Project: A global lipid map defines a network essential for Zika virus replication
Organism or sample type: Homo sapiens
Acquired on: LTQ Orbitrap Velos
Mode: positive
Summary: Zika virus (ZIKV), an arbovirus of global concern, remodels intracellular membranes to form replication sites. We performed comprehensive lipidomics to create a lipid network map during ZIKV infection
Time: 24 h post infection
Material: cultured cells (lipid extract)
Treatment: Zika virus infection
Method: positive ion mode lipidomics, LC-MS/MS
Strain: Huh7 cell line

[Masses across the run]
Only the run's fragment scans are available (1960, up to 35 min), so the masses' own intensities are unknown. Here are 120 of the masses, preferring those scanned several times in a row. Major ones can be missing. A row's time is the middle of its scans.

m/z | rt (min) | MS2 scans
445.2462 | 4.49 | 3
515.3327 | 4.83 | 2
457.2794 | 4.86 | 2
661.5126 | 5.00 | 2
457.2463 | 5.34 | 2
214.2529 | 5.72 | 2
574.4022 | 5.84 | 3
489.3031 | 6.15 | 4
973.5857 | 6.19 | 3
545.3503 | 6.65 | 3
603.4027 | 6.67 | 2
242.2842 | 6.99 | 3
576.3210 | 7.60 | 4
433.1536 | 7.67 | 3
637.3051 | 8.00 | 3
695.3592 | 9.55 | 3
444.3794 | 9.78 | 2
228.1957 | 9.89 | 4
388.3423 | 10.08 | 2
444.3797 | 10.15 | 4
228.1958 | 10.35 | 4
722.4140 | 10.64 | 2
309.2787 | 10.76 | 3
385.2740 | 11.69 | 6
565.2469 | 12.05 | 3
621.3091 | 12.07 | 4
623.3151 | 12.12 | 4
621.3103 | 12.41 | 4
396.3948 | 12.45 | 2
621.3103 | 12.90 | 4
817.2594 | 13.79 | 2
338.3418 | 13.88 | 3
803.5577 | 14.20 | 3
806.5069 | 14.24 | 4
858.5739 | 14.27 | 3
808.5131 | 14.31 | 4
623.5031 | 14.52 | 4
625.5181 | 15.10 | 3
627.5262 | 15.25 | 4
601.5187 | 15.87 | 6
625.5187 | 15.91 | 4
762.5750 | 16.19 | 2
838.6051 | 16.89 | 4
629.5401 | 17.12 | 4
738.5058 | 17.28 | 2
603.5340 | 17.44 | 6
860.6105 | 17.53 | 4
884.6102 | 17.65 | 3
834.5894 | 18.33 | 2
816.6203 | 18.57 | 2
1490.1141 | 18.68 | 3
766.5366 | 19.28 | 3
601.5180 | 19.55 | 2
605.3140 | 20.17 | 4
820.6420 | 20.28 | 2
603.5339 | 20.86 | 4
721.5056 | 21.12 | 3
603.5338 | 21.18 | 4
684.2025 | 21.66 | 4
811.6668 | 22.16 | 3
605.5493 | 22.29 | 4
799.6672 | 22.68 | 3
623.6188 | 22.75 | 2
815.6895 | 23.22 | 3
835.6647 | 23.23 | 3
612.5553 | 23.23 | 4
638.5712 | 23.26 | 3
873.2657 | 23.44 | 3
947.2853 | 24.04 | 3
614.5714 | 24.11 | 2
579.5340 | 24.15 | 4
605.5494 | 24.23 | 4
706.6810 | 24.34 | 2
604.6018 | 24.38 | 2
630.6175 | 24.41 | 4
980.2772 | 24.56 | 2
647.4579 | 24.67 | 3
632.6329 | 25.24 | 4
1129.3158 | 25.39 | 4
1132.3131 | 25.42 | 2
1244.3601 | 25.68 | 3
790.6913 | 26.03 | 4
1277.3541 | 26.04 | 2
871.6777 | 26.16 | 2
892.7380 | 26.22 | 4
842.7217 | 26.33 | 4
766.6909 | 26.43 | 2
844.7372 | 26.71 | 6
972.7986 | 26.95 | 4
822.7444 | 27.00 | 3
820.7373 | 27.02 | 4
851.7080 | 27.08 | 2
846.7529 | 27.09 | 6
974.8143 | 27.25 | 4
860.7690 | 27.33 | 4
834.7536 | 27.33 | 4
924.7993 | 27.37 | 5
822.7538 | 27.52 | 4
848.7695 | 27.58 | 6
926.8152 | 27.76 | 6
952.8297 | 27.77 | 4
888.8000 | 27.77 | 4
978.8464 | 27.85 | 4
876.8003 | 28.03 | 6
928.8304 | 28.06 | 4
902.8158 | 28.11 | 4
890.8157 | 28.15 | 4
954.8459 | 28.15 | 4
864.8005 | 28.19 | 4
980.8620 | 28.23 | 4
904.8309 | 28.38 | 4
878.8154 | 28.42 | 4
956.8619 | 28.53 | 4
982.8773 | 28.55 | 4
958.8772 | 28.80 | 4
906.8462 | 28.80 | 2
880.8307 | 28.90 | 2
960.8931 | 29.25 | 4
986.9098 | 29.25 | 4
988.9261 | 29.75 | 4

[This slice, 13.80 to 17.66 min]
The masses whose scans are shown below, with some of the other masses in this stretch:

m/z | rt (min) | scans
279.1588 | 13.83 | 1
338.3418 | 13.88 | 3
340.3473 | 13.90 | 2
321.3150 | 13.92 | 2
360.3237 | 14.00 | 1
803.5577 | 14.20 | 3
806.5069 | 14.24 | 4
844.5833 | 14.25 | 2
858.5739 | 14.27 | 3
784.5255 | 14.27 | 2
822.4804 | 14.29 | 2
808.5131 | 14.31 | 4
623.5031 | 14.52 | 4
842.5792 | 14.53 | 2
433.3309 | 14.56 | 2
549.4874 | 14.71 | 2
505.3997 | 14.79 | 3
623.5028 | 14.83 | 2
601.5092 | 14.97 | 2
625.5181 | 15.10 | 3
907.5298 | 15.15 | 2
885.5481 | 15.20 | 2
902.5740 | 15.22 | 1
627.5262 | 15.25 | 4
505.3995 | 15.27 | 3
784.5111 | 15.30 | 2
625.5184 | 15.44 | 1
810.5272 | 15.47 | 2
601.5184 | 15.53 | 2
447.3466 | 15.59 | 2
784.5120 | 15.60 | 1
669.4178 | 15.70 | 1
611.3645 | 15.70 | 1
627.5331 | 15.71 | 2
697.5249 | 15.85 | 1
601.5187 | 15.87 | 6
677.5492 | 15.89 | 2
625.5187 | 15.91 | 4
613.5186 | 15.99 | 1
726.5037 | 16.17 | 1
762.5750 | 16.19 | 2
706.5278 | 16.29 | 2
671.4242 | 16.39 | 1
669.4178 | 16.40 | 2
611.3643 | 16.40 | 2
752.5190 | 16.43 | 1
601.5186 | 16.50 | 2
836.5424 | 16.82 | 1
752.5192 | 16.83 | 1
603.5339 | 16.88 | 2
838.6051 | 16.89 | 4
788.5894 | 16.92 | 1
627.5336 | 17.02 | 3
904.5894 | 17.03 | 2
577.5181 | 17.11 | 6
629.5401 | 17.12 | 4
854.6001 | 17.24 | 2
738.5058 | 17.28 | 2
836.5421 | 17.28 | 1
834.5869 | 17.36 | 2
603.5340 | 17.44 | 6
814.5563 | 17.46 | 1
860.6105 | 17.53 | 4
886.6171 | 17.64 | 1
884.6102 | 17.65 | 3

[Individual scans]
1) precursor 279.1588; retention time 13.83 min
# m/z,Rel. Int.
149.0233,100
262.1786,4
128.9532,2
Ion C16H23O4+, likely [M+H]+ of C16H22O4; structure open. Class: Benzene and substituted derivatives.
Annotated peaks: 149.0233 C8H5O3+

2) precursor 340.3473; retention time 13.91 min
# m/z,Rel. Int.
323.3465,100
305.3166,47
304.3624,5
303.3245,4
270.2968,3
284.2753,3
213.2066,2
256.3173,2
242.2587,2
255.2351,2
Tentative composition C22H44NO+. The selected precursor is its M+2 isotope peak.

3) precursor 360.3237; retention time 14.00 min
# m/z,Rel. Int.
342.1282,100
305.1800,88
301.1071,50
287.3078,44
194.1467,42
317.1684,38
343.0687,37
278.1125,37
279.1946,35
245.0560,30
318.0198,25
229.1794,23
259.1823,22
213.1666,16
The ion is C22H43NNaO+. This ion alone may not settle the call.

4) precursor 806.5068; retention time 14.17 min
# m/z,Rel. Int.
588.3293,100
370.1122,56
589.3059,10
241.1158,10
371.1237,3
Ion C48H69N3NaO6+, likely [M+Na]+ of C48H69N3O6; structure open. Class: Benzene and substituted derivatives. This scan alone may not settle the call.
Annotated peaks: 589.3059 C36H42N2NaO4+; 370.1122 C17H19N2NaO6+•; 241.1158 C9H18N2NaO4+

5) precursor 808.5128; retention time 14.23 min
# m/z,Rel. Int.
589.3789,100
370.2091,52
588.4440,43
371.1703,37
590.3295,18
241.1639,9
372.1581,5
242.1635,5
Tentative composition C48H69N3NaO6+. The selected precursor is its M+2 isotope peak.

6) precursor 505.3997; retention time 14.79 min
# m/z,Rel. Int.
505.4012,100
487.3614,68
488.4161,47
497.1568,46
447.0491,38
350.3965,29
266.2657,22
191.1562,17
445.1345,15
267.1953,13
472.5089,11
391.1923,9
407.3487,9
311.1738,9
Tentative composition C30H53N2O4+. This scan alone may not settle the call.

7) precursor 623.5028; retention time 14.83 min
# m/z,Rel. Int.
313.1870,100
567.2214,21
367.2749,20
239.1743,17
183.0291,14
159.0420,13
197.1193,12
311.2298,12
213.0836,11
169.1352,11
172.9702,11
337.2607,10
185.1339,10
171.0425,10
The ion is C41H67O4+. This scan alone may not settle the call. Some main peaks are unassigned, so the spectrum may be mixed.

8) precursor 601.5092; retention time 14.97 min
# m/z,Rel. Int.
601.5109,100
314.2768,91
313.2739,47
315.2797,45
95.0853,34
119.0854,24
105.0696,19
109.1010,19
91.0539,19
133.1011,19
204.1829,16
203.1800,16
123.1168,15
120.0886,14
Fragments with one fitting formula: 133.1011 C10H13+, 123.1168 C9H15+, 119.0854 C9H11+, 109.1010 C8H13+, 105.0696 C8H9+, 95.0853 C7H11+, 91.0539 C7H7+. Formula: undetermined. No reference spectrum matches.

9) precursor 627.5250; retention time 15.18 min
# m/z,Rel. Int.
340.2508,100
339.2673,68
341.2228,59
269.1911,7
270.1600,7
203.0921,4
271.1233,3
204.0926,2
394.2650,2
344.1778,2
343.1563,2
Tentative composition C41H69O4+. The selected precursor is its M+2 isotope peak.

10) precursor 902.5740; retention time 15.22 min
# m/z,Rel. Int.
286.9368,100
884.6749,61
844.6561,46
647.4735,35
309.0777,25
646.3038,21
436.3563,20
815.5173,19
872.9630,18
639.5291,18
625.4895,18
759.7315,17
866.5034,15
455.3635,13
Tentative composition C47H85NO13P+.

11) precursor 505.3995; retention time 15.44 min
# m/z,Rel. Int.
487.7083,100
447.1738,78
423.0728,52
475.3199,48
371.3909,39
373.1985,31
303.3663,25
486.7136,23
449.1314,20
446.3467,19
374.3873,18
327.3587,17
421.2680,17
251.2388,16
Tentative composition C30H53N2O4+. This scan alone may not settle the call. Some main peaks are unassigned, so the spectrum may be mixed.

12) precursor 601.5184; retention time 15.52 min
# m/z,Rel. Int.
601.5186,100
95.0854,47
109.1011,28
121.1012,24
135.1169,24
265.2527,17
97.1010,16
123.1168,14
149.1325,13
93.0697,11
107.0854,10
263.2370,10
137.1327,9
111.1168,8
Ion C39H69O4+, likely [M+H-H2O]+ of C39H70O5; structure open.
Annotated peaks: 601.5186 precursor; 265.2527 C18H33O+; 263.2370 C18H31O+; 149.1325 C11H17+; 137.1327 C10H17+; 135.1169 C10H15+; 123.1168 C9H15+; 121.1012 C9H13+; 111.1168 C8H15+; 109.1011 C8H13+; 107.0854 C8H11+; 97.1010 C7H13+; 95.0854 C7H11+; 93.0697 C7H9+

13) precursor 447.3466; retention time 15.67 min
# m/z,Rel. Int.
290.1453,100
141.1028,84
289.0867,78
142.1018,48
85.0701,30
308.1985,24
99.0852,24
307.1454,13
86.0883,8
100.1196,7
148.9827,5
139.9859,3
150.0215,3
Tentative composition C28H47O4+. This scan alone may not settle the call. Some main peaks are unassigned, so the spectrum may be mixed.

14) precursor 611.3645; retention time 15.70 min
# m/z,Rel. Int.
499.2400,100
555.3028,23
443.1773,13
Tentative composition C40H52O3P+. Class: Benzene and substituted derivatives.
Annotated peaks: 555.3028 C36H44O3P+; 499.2400 C32H36O3P+; 443.1773 C28H28O3P+
Structure candidates for C40H51O3P [M+H]+, most likely first: 10% CC(C)(C)c1ccc(OP(Oc2ccc(-c3ccccc3)cc2)Oc2ccc(C(C)(C)C)cc2C(C)(C)C)c(C(C)(C)C)c1 (in silico); 90% something else

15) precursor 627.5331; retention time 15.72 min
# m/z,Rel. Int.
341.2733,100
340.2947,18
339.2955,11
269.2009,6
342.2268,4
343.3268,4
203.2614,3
The ion is C41H71O4+. This scan alone may not settle the call. Some main peaks are unassigned, so the spectrum may be mixed.

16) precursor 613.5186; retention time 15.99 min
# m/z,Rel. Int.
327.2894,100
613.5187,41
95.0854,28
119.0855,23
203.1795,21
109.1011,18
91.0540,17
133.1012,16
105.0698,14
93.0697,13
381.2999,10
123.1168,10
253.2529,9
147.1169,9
Tentative composition C40H69O4+.
Annotated peaks: 613.5187 precursor; 381.2999 C23H41O4+; 327.2894 C20H39O3+; 253.2529 C17H33O+; 203.1795 C15H23+; 147.1169 C11H15+; 133.1012 C10H13+; 123.1168 C9H15+; 119.0855 C9H11+; 109.1011 C8H13+; 105.0698 C8H9+; 95.0854 C7H11+; 93.0697 C7H9+; 91.0540 C7H7+

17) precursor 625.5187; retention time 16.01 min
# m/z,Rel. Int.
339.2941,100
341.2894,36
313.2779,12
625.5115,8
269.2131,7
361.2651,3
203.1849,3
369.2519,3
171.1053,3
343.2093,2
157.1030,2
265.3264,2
The ion is C41H69O4+. This scan alone may not settle the call. Some main peaks are unassigned, so the spectrum may be mixed.

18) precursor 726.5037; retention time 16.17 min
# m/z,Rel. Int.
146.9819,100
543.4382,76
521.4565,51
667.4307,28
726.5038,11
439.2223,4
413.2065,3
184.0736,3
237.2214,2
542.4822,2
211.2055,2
Ion C38H74NNaO8P+, likely [M+Na]+ of C38H74NO8P; structure open. Class: Glycerophospholipids.
Annotated peaks: 726.5038 precursor; 667.4307 C35H65NaO8P+; 439.2223 C21H37NaO6P+; 146.9819 C2H5NaO4P+

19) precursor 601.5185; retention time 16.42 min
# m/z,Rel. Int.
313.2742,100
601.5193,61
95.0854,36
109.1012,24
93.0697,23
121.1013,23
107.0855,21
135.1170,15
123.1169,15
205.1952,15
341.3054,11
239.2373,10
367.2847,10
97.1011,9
Tentative composition C39H69O4+.
Annotated peaks: 601.5193 precursor; 367.2847 C22H39O4+; 341.3054 C21H41O3+; 313.2742 C19H37O3+; 239.2373 C16H31O+; 205.1952 C15H25+; 135.1170 C10H15+; 123.1169 C9H15+; 121.1013 C9H13+; 109.1012 C8H13+; 107.0855 C8H11+; 97.1011 C7H13+; 95.0854 C7H11+; 93.0697 C7H9+

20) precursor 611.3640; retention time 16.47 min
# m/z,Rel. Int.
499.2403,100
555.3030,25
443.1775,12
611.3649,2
Tentative composition C40H52O3P+.
Annotated peaks: 611.3649 precursor; 555.3030 C36H44O3P+; 499.2403 C32H36O3P+; 443.1775 C28H28O3P+
Structure candidates for C40H51O3P [M+H]+, most likely first: 10% CC(C)(C)c1ccc(OP(Oc2ccc(-c3ccccc3)cc2)Oc2ccc(C(C)(C)C)cc2C(C)(C)C)c(C(C)(C)C)c1 (in silico); 90% something else

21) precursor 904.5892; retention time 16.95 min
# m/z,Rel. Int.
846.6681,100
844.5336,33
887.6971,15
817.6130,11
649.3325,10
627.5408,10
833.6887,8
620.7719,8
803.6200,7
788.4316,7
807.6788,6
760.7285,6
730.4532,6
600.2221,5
Tentative composition C47H87NO13P+. Some main peaks are unassigned, so the spectrum may be mixed.

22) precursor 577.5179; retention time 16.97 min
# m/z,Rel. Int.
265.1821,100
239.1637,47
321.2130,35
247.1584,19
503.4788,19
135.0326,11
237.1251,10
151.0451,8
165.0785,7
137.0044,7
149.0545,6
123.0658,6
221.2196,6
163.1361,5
The ion is C37H69O4+. This scan alone may not settle the call.

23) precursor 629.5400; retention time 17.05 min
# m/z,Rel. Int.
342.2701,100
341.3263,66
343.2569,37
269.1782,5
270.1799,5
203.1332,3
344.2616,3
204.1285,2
Tentative composition C41H71O4+. The selected precursor is its M+2 isotope peak.

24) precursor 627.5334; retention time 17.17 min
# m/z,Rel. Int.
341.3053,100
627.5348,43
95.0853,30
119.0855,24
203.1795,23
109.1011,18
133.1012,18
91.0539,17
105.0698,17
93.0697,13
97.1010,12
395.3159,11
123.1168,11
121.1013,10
Tentative composition C41H71O4+.
Annotated peaks: 627.5348 precursor; 395.3159 C24H43O4+; 341.3053 C21H41O3+; 203.1795 C15H23+; 133.1012 C10H13+; 123.1168 C9H15+; 121.1013 C9H13+; 119.0855 C9H11+; 109.1011 C8H13+; 105.0698 C8H9+; 97.1010 C7H13+; 95.0853 C7H11+; 93.0697 C7H9+; 91.0539 C7H7+

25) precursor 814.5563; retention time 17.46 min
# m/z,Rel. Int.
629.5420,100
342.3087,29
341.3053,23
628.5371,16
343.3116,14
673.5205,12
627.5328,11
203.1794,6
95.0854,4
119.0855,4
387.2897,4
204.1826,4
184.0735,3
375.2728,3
Formula: undetermined. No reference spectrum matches. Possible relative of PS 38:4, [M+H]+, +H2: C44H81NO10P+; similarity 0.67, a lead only.

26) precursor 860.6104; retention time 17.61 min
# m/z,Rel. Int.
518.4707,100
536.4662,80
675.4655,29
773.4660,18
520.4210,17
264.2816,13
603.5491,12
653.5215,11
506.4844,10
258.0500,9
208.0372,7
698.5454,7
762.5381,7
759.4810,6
A weak lead: Hex2Cer 34:2;O2, C46H85NO13, [M+H]+. This scan alone may not settle the call.
Annotated peaks: 762.5381 C40H76NO12+; 675.4655 C36H67O11+; 653.5215 C35H73O10+; 603.5491 C43H71O+; 536.4662 C33H62NO4+; 520.4210 C28H58NO7+; 518.4707 C34H62O3+•

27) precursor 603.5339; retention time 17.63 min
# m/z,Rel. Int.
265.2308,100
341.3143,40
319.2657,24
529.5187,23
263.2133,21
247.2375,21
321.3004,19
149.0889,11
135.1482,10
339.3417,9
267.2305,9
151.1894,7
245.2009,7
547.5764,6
Tentative composition C39H71O4+.

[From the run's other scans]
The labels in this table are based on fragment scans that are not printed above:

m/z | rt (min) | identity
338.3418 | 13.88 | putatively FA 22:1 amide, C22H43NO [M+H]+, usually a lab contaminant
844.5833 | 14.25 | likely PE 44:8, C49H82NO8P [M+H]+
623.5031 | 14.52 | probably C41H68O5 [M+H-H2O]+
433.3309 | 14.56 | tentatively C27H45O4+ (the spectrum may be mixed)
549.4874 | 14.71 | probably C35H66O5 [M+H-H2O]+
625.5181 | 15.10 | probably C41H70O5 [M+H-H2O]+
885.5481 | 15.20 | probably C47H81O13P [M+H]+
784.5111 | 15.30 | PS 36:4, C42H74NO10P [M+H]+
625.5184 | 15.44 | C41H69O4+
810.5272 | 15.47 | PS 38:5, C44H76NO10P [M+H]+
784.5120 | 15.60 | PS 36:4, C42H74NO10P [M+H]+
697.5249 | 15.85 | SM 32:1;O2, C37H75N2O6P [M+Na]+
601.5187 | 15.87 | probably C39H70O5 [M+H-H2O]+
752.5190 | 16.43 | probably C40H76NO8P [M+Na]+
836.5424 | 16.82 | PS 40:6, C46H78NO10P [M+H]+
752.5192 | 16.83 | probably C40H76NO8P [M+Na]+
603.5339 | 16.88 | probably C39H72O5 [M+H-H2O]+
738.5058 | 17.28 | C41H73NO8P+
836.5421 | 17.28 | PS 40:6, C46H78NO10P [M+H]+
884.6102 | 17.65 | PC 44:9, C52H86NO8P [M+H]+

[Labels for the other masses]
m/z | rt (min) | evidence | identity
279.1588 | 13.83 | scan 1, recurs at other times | probably C16H22O4 [M+H]+ (perhaps background, or a peak's tail)
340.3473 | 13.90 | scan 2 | perhaps an isotope peak of C22H44NO+
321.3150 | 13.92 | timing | probably [M+H-NH3]+ of the molecule that gives 338.3418 (putatively FA 22:1 amide), usually a lab contaminant
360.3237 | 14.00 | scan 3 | probably C22H43NNaO+
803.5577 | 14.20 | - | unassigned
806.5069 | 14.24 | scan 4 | probably C48H69N3O6 [M+Na]+
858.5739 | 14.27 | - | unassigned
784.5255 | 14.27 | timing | probably [M+H]+ of the molecule that gives 806.5069 (C48H69N3O6)
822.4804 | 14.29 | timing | probably [M+K]+ of the molecule that gives 806.5069 (C48H69N3O6)
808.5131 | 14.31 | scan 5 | perhaps an isotope peak of C48H69N3NaO6+
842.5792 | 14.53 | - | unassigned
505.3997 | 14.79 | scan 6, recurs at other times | tentatively C30H53N2O4+ (perhaps background, or a peak's tail)
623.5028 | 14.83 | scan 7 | probably C41H67O4+ (the spectrum may be mixed)
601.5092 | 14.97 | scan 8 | unassigned
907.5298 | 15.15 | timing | probably [M+Na]+ of the molecule that gives 885.5481 (C47H81O13P)
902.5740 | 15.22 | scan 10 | tentatively C47H85NO13P+
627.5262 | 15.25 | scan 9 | perhaps an isotope peak of C41H69O4+
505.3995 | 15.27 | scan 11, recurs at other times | tentatively C30H53N2O4+ (the spectrum may be mixed) (perhaps background, or a peak's tail)
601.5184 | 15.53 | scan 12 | probably C39H70O5 [M+H-H2O]+
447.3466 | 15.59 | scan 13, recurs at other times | tentatively C28H47O4+ (the spectrum may be mixed) (perhaps background, or a peak's tail)
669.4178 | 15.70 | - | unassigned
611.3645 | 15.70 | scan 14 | tentatively C40H52O3P+
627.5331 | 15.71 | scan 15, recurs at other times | probably C41H71O4+ (the spectrum may be mixed) (perhaps background, or a peak's tail)
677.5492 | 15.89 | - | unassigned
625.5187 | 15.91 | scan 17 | probably C41H69O4+ (the spectrum may be mixed)
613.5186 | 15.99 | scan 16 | tentatively C40H69O4+
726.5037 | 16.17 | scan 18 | probably C38H74NO8P [M+Na]+
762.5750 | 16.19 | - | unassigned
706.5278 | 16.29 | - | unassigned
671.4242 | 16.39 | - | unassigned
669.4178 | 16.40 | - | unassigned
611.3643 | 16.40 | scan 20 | tentatively C40H52O3P+
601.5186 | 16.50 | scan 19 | tentatively C39H69O4+
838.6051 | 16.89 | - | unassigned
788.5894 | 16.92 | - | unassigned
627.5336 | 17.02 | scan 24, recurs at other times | tentatively C41H71O4+ (perhaps background, or a peak's tail)
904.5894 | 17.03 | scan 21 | tentatively C47H87NO13P+ (the spectrum may be mixed)
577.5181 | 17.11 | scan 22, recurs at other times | probably C37H69O4+ (perhaps background, or a peak's tail)
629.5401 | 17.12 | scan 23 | perhaps an isotope peak of C41H71O4+
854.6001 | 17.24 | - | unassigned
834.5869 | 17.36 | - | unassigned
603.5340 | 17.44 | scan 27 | tentatively C39H71O4+
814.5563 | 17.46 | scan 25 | unassigned
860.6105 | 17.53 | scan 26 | tentatively Hex2Cer 34:2;O2, C46H85NO13 [M+H]+
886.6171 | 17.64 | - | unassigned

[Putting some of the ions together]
- At 13.88 min, 2 masses probably come from one molecule, putatively FA 22:1 amide (C22H43NO), usually a lab contaminant: 338.3418 [M+H]+ and 321.3150 [M+H-NH3]+.
- At 14.24 min, 3 masses probably come from one molecule, C48H69N3O6: 806.5069 [M+Na]+, 784.5255 [M+H]+ and 822.4804 [M+K]+.
- At 15.20 min, 2 masses probably come from one molecule, C47H81O13P: 885.5481 [M+H]+ and 907.5298 [M+Na]+.